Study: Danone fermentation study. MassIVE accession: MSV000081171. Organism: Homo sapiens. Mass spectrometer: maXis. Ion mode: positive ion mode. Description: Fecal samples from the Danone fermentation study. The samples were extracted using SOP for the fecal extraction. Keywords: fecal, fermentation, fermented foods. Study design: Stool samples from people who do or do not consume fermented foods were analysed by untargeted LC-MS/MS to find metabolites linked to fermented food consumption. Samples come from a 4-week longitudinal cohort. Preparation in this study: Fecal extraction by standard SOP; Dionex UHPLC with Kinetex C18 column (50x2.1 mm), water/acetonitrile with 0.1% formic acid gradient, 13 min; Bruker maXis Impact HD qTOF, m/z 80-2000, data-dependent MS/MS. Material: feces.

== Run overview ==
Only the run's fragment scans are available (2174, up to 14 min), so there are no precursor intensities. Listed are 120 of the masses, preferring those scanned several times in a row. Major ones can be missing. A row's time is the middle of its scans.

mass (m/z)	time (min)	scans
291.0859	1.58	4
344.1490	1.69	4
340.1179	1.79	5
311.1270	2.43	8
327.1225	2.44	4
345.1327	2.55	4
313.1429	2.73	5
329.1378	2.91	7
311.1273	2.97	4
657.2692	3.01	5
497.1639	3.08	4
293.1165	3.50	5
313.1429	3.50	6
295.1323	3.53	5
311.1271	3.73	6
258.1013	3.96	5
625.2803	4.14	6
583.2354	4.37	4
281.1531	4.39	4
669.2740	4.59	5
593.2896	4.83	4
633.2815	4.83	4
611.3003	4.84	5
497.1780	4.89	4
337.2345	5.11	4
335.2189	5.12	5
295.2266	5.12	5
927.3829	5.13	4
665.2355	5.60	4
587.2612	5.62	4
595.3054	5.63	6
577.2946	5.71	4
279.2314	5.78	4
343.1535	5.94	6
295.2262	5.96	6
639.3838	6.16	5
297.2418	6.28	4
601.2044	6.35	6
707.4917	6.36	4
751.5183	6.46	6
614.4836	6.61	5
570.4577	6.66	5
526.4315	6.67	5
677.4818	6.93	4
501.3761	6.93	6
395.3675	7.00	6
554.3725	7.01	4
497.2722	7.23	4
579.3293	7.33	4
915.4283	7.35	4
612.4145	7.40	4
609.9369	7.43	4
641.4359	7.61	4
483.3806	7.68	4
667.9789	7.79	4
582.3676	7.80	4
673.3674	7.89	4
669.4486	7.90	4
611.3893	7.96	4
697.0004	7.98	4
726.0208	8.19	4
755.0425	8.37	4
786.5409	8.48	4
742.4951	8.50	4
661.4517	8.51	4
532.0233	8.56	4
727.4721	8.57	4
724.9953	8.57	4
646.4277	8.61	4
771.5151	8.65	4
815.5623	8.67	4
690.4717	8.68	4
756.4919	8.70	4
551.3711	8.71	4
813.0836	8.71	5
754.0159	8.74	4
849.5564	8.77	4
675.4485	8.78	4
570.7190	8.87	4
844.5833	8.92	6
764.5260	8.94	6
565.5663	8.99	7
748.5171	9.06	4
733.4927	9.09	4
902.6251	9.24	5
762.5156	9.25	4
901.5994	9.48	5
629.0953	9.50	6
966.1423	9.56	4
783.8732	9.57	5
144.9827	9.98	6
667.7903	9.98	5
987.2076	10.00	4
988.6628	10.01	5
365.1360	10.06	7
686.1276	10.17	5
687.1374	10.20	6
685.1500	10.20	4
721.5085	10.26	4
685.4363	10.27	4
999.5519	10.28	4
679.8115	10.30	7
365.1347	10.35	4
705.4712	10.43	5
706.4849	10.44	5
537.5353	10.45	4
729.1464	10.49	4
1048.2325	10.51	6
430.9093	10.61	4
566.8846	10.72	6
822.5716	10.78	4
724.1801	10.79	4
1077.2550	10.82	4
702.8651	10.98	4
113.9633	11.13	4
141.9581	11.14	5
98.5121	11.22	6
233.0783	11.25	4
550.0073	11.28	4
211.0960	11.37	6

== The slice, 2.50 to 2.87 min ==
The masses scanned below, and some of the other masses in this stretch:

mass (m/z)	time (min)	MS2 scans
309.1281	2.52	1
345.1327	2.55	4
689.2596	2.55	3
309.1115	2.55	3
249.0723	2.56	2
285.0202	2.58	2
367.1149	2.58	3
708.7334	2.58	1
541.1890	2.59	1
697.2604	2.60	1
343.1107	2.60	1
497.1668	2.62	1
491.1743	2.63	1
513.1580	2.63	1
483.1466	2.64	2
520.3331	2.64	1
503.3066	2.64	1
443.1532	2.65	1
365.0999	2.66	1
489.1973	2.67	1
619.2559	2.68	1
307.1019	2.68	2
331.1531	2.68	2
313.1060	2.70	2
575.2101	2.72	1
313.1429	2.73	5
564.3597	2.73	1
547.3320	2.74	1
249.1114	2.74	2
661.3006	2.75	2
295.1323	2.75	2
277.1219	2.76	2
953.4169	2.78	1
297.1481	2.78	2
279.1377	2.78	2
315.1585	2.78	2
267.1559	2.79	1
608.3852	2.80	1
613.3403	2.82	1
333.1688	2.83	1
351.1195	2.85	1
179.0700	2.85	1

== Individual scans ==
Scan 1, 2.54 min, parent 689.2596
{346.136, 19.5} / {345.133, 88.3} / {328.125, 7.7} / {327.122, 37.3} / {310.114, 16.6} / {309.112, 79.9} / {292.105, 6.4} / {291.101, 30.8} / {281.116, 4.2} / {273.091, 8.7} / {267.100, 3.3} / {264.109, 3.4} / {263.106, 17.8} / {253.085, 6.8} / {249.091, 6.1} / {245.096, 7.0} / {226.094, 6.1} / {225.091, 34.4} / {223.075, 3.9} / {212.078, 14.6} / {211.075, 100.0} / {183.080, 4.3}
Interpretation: The ion is C38H41O12+.
Peak assignments: 183.080 C13H11O+; 211.075 C14H11O2+; 225.091 C15H13O2+; 245.096 C18H13O+; 249.091 C17H13O2+; 253.085 C16H13O3+; 263.106 C18H15O2+; 273.091 C19H13O2+; 281.116 C18H17O3+; 291.101 C19H15O3+; 309.112 C19H17O4+; 327.122 C19H19O5+; 345.133 C19H21O6+

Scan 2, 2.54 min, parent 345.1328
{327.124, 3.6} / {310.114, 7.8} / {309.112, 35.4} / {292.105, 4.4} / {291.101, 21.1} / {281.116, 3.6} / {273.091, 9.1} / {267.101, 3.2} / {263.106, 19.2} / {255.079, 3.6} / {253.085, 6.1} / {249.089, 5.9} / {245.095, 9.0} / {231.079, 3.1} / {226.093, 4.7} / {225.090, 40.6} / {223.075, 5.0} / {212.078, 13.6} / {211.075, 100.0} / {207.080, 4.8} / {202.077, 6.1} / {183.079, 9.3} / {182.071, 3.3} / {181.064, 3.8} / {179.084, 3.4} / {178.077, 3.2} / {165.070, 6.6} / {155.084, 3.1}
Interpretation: The ion is C19H21O6+.
Peak assignments: 165.070 C13H9+; 183.079 C13H11O+; 207.080 C15H11O+; 211.075 C14H11O2+; 223.075 C15H11O2+; 225.090 C15H13O2+; 245.095 C18H13O+; 249.089 C17H13O2+; 253.085 C16H13O3+ (loss of C3H8O3); 263.106 C18H15O2+; 273.091 C19H13O2+; 291.101 C19H15O3+ (loss of 3 H2O); 309.112 C19H17O4+ (loss of 2 H2O)

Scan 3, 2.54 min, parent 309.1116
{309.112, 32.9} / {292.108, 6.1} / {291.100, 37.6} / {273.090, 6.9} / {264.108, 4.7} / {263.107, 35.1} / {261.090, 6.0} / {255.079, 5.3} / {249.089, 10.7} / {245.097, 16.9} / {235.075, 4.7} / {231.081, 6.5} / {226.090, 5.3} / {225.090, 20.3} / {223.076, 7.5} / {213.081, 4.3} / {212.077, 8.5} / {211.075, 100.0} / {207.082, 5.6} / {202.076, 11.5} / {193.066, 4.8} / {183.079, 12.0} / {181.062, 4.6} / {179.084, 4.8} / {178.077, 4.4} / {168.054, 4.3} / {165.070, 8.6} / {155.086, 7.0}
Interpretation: The ion is C19H17O4+.
Peak assignments: 155.086 C12H11+; 165.070 C13H9+; 183.079 C13H11O+; 211.075 C14H11O2+ (loss of C5H6O2); 223.076 C15H11O2+ (loss of C4H6O2); 225.090 C15H13O2+ (loss of C4H4O2); 231.081 C17H11O+ (loss of C2H6O3); 235.075 C16H11O2+ (loss of C3H6O2); 245.097 C18H13O+ (loss of CH2O2 + H2O); 255.079 C19H11O+ (loss of 3 H2O); 261.090 C18H13O2+ (loss of CH4O2); 263.107 C18H15O2+ (loss of CH2O2); 273.090 C19H13O2+ (loss of 2 H2O); 291.100 C19H15O3+ (loss of H2O); 309.112 precursor

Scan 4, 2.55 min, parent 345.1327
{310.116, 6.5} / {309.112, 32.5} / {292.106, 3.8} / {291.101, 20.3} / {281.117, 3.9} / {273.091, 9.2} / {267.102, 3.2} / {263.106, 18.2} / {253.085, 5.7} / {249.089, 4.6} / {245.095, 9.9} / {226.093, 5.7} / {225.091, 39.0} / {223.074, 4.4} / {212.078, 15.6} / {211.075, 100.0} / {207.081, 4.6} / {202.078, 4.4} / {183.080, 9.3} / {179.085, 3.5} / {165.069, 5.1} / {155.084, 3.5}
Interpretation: C19H21O6+; most likely C19H20O6 as [M+H]+. No structure assigned.
Possible structures for C19H20O6 [M+H]+ (probability): carpinontriol B, O=C1CCc2ccc(O)c(c2)-c2cc(ccc2O)CC(O)C(O)C1O: 0.13; Carpinontriol A, O=C1CC(O)C(O)Cc2ccc(O)c(c2)-c2cc(ccc2O)CC1O: 0.11; O=C1CC(O)Cc2ccc(O)c(c2)-c2cc(ccc2O)CC(O)C1O: 0.04; something else: 0.72
Peak assignments: 165.069 C13H9+; 183.080 C13H11O+; 207.081 C15H11O+; 211.075 C14H11O2+; 223.074 C15H11O2+; 225.091 C15H13O2+; 245.095 C18H13O+; 253.085 C16H13O3+ (loss of C3H8O3); 263.106 C18H15O2+; 273.091 C19H13O2+; 291.101 C19H15O3+ (loss of 3 H2O); 309.112 C19H17O4+ (loss of 2 H2O)

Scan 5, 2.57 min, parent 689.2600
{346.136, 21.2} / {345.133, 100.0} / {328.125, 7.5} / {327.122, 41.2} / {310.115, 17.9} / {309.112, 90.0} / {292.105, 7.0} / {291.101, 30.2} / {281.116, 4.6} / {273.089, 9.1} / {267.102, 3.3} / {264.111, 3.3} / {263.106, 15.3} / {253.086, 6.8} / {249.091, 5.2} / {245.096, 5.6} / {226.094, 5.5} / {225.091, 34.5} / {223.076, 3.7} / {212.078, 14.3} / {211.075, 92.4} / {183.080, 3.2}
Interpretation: Elutes with scan 4, and the two masses fit one molecule, C19H20O6, as [M+H]+ there and [2M+H]+ here. So this ion is probably C38H41O12+.
Peak assignments: 211.075 C14H11O2+; 225.091 C15H13O2+; 245.096 C18H13O+; 249.091 C17H13O2+; 253.086 C16H13O3+; 263.106 C18H15O2+; 273.089 C19H13O2+; 281.116 C18H17O3+; 291.101 C19H15O3+; 309.112 C19H17O4+; 327.122 C19H19O5+; 345.133 C19H21O6+

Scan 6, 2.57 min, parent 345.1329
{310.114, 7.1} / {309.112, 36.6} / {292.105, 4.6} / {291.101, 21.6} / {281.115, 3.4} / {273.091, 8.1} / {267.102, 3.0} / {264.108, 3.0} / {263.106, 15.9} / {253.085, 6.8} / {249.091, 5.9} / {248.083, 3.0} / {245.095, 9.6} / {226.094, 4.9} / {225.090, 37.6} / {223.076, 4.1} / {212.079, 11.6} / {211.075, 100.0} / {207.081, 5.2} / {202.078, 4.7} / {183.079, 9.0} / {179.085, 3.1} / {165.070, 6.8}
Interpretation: C19H21O6+; most likely C19H20O6 as [M+H]+. No structure assigned.
Possible structures for C19H20O6 [M+H]+ (probability): carpinontriol B, O=C1CCc2ccc(O)c(c2)-c2cc(ccc2O)CC(O)C(O)C1O: 0.13; Carpinontriol A, O=C1CC(O)C(O)Cc2ccc(O)c(c2)-c2cc(ccc2O)CC1O: 0.11; O=C1CC(O)Cc2ccc(O)c(c2)-c2cc(ccc2O)CC(O)C1O: 0.04; something else: 0.72
Peak assignments: 165.070 C13H9+; 183.079 C13H11O+; 207.081 C15H11O+; 211.075 C14H11O2+; 223.076 C15H11O2+; 225.090 C15H13O2+; 245.095 C18H13O+; 249.091 C17H13O2+; 253.085 C16H13O3+ (loss of C3H8O3); 263.106 C18H15O2+; 273.091 C19H13O2+; 291.101 C19H15O3+ (loss of 3 H2O); 309.112 C19H17O4+ (loss of 2 H2O)

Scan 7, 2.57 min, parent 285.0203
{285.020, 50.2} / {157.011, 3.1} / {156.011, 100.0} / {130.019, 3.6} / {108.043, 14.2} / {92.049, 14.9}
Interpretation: Sulfachloropyridazine, C10H9ClN4O2S, [M+H]+, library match (level 2). SMILES Nc1ccc(S(=O)(=O)Nc2ccc(Cl)nn2)cc1 Ambiguous: Sulfaclozine (Nc1ccc(S(=O)(=O)Nc2cncc(Cl)n2)cc1) fits too.
Peak assignments: 92.049 C6H6N+; 156.011 C6H6NO2S+; 285.020 precursor

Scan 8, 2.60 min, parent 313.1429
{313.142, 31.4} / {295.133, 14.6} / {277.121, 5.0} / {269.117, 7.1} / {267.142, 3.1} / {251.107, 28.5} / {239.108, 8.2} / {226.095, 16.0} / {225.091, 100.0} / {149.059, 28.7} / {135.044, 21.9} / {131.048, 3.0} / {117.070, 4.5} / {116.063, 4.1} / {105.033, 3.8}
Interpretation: The ion is C19H21O4+.
Peak assignments: 117.070 C9H9+; 135.044 C8H7O2+; 149.059 C9H9O2+; 225.091 C15H13O2+ (loss of C4H8O2); 239.108 C16H15O2+ (loss of C3H6O2); 251.107 C17H15O2+ (loss of C2H6O2); 269.117 C17H17O3+ (loss of C2H4O); 277.121 C19H17O2+ (loss of 2 H2O); 295.133 C19H19O3+ (loss of H2O); 313.142 precursor

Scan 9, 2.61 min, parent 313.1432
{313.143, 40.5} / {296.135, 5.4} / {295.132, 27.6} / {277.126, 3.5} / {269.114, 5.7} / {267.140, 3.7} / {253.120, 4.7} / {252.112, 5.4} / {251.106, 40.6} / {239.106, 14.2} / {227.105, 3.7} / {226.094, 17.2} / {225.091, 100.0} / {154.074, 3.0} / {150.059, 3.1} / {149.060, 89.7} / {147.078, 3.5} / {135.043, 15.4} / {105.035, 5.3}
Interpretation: The ion is C19H21O4+.
Possible structures for C19H20O4 [M+H]+ (probability): O=C1CCc2ccc(cc2)Oc2cc(ccc2O)CCC(O)C1: 0.11; something else: 0.89
Peak assignments: 135.043 C8H7O2+; 149.060 C9H9O2+; 225.091 C15H13O2+ (loss of C4H8O2); 239.106 C16H15O2+ (loss of C3H6O2); 251.106 C17H15O2+ (loss of C2H6O2); 295.132 C19H19O3+ (loss of H2O); 313.143 precursor

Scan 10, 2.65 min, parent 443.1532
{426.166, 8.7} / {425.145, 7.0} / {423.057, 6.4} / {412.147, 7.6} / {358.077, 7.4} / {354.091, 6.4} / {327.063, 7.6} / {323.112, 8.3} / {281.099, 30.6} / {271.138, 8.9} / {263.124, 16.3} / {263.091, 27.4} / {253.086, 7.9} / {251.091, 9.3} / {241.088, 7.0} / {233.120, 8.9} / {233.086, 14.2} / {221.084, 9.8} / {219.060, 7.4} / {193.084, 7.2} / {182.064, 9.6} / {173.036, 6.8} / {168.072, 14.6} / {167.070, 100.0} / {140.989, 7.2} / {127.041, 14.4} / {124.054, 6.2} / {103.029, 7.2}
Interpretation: Losses from the precursor: C6H10O5 to 281.099, C6H12O6 to 263.091. No formula scored well. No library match.

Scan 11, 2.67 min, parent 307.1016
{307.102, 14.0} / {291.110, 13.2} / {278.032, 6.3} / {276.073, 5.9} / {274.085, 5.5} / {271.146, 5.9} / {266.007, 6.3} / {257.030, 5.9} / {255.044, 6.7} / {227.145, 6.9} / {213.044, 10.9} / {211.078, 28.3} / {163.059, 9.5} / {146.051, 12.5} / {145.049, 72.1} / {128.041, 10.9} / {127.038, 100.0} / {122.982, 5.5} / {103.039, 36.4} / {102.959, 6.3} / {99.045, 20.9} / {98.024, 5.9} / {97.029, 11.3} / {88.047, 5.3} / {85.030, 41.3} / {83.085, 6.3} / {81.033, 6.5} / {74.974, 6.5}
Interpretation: C12H19O9+; most likely C12H18O9 as [M+H]+. No structure assigned.
Possible structures for C12H18O9 [M+H]+ (probability): CC1(O)C(=O)C(OC2OC(CO)C(O)C(O)C2O)=CC1O: 0.05; OC1C2COC1C(O)C(OC1OC3COC(C3O)C1O)O2: 0.04; OCC1OC(OC2C3COC(O3)C3OC23)C(O)C(O)C1O: 0.03; something else: 0.88
Peak assignments: 81.033 C5H5O+; 83.085 C6H11+; 97.029 C5H5O2+; 99.045 C5H7O2+; 103.039 C4H7O3+; 127.038 C6H7O3+; 145.049 C6H9O4+; 307.102 precursor

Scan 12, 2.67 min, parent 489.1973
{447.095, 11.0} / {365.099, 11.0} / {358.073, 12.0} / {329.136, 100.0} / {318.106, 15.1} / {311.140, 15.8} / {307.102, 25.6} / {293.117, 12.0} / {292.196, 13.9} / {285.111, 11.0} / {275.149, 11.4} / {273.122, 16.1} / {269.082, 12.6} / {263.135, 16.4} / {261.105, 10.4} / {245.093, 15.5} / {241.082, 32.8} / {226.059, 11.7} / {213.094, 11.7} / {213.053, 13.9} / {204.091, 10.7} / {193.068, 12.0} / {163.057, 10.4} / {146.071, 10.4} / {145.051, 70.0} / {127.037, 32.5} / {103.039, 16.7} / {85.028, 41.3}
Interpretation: Fragments with one fitting formula: 103.039 C4H7O3+, 85.028 C4H5O2+. No formula scored well. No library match.

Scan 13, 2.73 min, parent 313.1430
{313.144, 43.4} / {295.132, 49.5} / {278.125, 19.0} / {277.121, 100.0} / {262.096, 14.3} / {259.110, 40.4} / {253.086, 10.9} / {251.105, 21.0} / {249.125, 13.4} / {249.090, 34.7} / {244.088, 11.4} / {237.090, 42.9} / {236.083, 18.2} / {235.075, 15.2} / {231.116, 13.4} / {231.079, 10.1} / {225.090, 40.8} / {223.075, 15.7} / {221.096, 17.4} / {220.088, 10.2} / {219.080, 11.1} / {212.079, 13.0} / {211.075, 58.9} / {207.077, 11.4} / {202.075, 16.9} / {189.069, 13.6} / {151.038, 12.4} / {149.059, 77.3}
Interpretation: The ion is C19H21O4+.
Peak assignments: 149.059 C9H9O2+; 151.038 C8H7O3+; 211.075 C14H11O2+; 219.080 C16H11O+; 220.088 C16H12O+•; 221.096 C16H13O+ (loss of C3H8O3); 223.075 C15H11O2+ (loss of C4H10O2); 225.090 C15H13O2+ (loss of C4H8O2); 231.116 C18H15+; 235.075 C16H11O2+; 236.083 C16H12O2+•; 237.090 C16H13O2+ (loss of C3H8O2); 244.088 C18H12O+•; 249.090 C17H13O2+; 251.105 C17H15O2+ (loss of C2H6O2); 253.086 C16H13O3+ (loss of C3H8O); 259.110 C19H15O+ (loss of 3 H2O); 277.121 C19H17O2+ (loss of 2 H2O); 295.132 C19H19O3+ (loss of H2O); 313.144 precursor

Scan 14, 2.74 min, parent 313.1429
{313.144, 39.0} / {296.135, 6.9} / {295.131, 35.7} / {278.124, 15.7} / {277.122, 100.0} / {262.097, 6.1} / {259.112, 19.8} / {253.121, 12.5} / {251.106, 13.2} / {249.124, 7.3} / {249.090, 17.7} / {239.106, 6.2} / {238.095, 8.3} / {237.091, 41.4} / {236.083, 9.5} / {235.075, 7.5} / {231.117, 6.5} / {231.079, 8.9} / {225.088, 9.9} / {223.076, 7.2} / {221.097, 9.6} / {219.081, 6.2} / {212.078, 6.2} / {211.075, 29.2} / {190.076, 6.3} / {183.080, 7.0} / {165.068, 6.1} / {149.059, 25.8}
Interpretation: The ion is C19H21O4+.
Peak assignments: 149.059 C9H9O2+; 183.080 C13H11O+; 211.075 C14H11O2+; 219.081 C16H11O+; 221.097 C16H13O+ (loss of C3H8O3); 223.076 C15H11O2+ (loss of C4H10O2); 231.079 C17H11O+; 231.117 C18H15+; 235.075 C16H11O2+; 237.091 C16H13O2+ (loss of C3H8O2); 239.106 C16H15O2+ (loss of C3H6O2); 249.090 C17H13O2+; 251.106 C17H15O2+ (loss of C2H6O2); 253.121 C17H17O2+ (loss of C2H4O2); 259.112 C19H15O+ (loss of 3 H2O); 277.122 C19H17O2+ (loss of 2 H2O); 295.131 C19H19O3+ (loss of H2O); 313.144 precursor

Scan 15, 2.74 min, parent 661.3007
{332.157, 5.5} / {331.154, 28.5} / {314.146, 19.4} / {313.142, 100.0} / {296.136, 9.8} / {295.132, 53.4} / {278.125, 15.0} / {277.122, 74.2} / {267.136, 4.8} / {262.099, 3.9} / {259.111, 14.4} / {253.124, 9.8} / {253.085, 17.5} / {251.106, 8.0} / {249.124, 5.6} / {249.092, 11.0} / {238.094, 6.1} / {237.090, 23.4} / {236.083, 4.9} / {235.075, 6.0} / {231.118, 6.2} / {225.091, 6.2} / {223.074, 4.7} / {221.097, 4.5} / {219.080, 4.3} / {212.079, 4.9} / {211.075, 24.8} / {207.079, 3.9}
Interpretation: The ion is C38H45O10+.
Peak assignments: 211.075 C14H11O2+; 219.080 C16H11O+; 221.097 C16H13O+; 223.074 C15H11O2+; 225.091 C15H13O2+; 231.118 C18H15+; 235.075 C16H11O2+; 237.090 C16H13O2+; 249.092 C17H13O2+; 251.106 C17H15O2+; 253.085 C16H13O3+; 259.111 C19H15O+; 277.122 C19H17O2+; 295.132 C19H19O3+; 313.142 C19H21O4+; 331.154 C19H23O5+

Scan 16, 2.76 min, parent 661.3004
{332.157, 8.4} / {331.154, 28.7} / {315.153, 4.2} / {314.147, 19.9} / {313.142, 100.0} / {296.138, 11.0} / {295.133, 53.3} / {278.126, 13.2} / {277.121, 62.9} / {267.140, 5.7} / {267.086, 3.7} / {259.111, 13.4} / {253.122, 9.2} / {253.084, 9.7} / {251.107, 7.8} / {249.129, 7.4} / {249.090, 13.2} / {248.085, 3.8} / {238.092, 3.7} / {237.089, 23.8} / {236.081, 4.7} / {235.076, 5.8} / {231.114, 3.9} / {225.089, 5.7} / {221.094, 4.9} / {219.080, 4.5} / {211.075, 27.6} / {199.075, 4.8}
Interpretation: The ion is C38H45O10+.
Peak assignments: 199.075 C13H11O2+; 211.075 C14H11O2+; 219.080 C16H11O+; 235.076 C16H11O2+; 249.090 C17H13O2+; 249.129 C18H17O+; 251.107 C17H15O2+; 253.122 C17H17O2+; 259.111 C19H15O+; 277.121 C19H17O2+; 295.133 C19H19O3+; 313.142 C19H21O4+; 331.154 C19H23O5+

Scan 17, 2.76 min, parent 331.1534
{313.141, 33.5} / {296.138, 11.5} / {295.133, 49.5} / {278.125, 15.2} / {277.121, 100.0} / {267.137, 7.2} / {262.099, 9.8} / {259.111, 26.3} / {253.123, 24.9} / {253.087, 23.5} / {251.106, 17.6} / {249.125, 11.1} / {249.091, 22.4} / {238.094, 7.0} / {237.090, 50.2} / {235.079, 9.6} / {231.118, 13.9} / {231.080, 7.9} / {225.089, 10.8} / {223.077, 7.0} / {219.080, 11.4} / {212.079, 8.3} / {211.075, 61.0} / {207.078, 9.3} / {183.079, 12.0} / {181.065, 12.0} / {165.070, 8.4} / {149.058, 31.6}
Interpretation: The ion is C19H23O5+.
Peak assignments: 165.070 C13H9+; 181.065 C13H9O+; 183.079 C13H11O+; 211.075 C14H11O2+; 219.080 C16H11O+; 231.080 C17H11O+; 231.118 C18H15+; 237.090 C16H13O2+; 249.091 C17H13O2+; 251.106 C17H15O2+; 253.087 C16H13O3+; 253.123 C17H17O2+ (loss of C2H6O3); 259.111 C19H15O+; 267.137 C18H19O2+ (loss of CH2O2 + H2O); 277.121 C19H17O2+ (loss of 3 H2O); 295.133 C19H19O3+ (loss of 2 H2O); 313.141 C19H21O4+ (loss of H2O)

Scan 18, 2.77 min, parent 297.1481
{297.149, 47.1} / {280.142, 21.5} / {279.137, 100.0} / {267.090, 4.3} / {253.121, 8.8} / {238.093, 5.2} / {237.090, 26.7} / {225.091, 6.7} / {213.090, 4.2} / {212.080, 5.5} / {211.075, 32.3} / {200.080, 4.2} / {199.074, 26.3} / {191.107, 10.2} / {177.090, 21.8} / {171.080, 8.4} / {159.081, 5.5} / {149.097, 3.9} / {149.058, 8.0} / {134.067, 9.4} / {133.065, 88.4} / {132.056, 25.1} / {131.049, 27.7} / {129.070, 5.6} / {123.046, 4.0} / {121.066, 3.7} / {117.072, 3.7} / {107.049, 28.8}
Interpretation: The ion is C19H21O3+.
Peak assignments: 107.049 C7H7O+; 129.070 C10H9+; 131.049 C9H7O+; 132.056 C9H8O+•; 133.065 C9H9O+; 159.081 C11H11O+; 171.080 C12H11O+; 177.090 C11H13O2+; 191.107 C12H15O2+; 199.074 C13H11O2+ (loss of C6H10O); 211.075 C14H11O2+ (loss of C5H10O); 213.090 C14H13O2+ (loss of C5H8O); 225.091 C15H13O2+ (loss of C4H8O); 237.090 C16H13O2+ (loss of C3H8O); 253.121 C17H17O2+ (loss of C2H4O); 279.137 C19H19O2+ (loss of H2O); 297.149 precursor

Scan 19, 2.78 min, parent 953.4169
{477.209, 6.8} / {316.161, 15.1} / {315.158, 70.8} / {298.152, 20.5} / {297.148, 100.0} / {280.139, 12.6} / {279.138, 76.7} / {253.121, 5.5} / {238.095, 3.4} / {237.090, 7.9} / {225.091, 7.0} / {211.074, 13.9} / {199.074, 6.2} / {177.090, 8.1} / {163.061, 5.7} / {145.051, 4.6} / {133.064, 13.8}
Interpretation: Tentative composition C50H65O18+.
Possible structures for C25H32O9 [2M+H]+ (probability): OCC1OC(OC2CCc3ccc(O)c(c3)-c3cc(ccc3O)CCC(O)C2)C(O)C(O)C1O: 0.24; something else: 0.76
Peak assignments: 133.064 C9H9O+; 163.061 C6H11O5+; 177.090 C11H13O2+; 199.074 C13H11O2+; 211.074 C14H11O2+; 225.091 C15H13O2+; 237.090 C16H13O2+; 253.121 C17H17O2+; 279.138 C19H19O2+; 297.148 C19H21O3+; 315.158 C19H23O4+; 477.209 C25H33O9+

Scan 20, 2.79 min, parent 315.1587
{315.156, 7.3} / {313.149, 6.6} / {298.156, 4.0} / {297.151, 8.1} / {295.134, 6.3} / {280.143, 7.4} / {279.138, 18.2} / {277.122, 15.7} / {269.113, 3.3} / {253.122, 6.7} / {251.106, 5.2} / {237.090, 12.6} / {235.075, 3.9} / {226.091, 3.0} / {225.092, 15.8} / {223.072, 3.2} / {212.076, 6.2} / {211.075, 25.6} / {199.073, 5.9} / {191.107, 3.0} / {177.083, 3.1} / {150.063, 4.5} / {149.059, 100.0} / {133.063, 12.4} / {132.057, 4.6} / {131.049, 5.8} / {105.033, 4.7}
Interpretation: The ion is C19H23O4+.
Peak assignments: 105.033 C7H5O+; 131.049 C9H7O+; 149.059 C9H9O2+; 211.075 C14H11O2+; 225.092 C15H13O2+ (loss of C4H10O2); 237.090 C16H13O2+; 251.106 C17H15O2+; 253.122 C17H17O2+ (loss of C2H6O2); 279.138 C19H19O2+ (loss of 2 H2O)

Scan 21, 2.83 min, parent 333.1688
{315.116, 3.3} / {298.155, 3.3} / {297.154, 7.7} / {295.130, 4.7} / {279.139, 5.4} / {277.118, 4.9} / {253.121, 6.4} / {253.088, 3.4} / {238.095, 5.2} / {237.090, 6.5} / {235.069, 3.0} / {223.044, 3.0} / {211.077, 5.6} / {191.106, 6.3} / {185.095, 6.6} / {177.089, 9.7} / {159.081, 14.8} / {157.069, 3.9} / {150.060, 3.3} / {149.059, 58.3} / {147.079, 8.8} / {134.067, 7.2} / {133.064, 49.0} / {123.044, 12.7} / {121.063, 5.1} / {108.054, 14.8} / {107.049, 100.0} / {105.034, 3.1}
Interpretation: C19H25O5+; most likely C19H24O5 as [M+H]+. No structure assigned.
Peak assignments: 107.049 C7H7O+; 123.044 C7H7O2+; 133.064 C9H9O+; 149.059 C9H9O2+; 159.081 C11H11O+; 185.095 C13H13O+; 191.106 C12H15O2+; 237.090 C16H13O2+; 253.121 C17H17O2+; 279.139 C19H19O2+ (loss of 3 H2O)

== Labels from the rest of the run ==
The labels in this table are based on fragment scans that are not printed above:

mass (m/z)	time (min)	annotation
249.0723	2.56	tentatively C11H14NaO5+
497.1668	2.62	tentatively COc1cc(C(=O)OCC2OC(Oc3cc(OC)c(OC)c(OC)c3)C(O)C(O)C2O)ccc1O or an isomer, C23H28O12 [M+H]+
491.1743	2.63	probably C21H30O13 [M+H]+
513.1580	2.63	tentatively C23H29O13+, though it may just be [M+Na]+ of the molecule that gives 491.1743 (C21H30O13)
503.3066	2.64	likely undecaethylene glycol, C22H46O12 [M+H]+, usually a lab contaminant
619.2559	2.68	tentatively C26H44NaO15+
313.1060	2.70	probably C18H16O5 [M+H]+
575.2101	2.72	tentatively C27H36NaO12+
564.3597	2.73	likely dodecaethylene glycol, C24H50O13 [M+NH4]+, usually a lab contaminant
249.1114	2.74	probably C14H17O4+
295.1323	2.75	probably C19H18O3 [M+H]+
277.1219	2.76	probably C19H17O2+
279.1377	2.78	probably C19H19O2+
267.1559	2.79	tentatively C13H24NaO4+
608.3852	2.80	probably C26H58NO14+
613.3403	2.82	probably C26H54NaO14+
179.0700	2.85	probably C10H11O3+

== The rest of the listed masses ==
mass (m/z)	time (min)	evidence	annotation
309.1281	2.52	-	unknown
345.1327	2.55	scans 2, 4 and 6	probably C19H20O6 [M+H]+
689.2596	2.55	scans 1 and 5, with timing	probably [2M+H]+ of the molecule that gives 345.1327 (C19H20O6)
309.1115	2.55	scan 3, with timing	probably [M+H-2H2O]+ of the molecule that gives 345.1327 (C19H20O6)
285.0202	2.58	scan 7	putatively Sulfachloropyridazine or an isomer, C10H9ClN4O2S [M+H]+, often an added standard
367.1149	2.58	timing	probably [M+Na]+ of the molecule that gives 345.1327 (C19H20O6)
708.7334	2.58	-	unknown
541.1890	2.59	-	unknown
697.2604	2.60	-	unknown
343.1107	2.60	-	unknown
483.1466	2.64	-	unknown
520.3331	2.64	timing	probably [M+NH4]+ of the molecule that gives 503.3066 (likely undecaethylene glycol), usually a lab contaminant
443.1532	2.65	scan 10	unknown
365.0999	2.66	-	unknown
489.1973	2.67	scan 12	unknown
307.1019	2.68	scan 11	probably C12H18O9 [M+H]+
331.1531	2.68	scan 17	C19H23O5+
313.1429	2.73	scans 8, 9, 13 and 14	C19H21O4+
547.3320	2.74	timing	probably [M+H]+ of the molecule that gives 564.3597 (likely dodecaethylene glycol), usually a lab contaminant
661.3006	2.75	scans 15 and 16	C38H45O10+
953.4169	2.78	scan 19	tentatively C50H65O18+
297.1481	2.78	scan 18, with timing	probably [M+H-2H2O]+ of the molecule that gives 333.1688 (C19H24O5)
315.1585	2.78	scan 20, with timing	probably [M+H-H2O]+ of the molecule that gives 333.1688 (C19H24O5)
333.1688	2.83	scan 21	probably C19H24O5 [M+H]+
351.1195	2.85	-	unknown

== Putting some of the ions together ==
- At 2.55 min, 4 masses probably come from one molecule, C19H20O6: 345.1327 [M+H]+, 367.1149 [M+Na]+, 309.1115 [M+H-2H2O]+ and 689.2596 [2M+H]+.
- At 2.64 min, 2 masses probably come from one molecule, likely undecaethylene glycol (C22H46O12), usually a lab contaminant: 503.3066 [M+H]+ and 520.3331 [M+NH4]+.
- At 2.73 min, 2 masses probably come from one molecule, likely dodecaethylene glycol (C24H50O13), usually a lab contaminant: 564.3597 [M+NH4]+ and 547.3320 [M+H]+.
- At 2.83 min, 3 masses probably come from one molecule, C19H24O5: 333.1688 [M+H]+, 315.1585 [M+H-H2O]+ and 297.1481 [M+H-2H2O]+.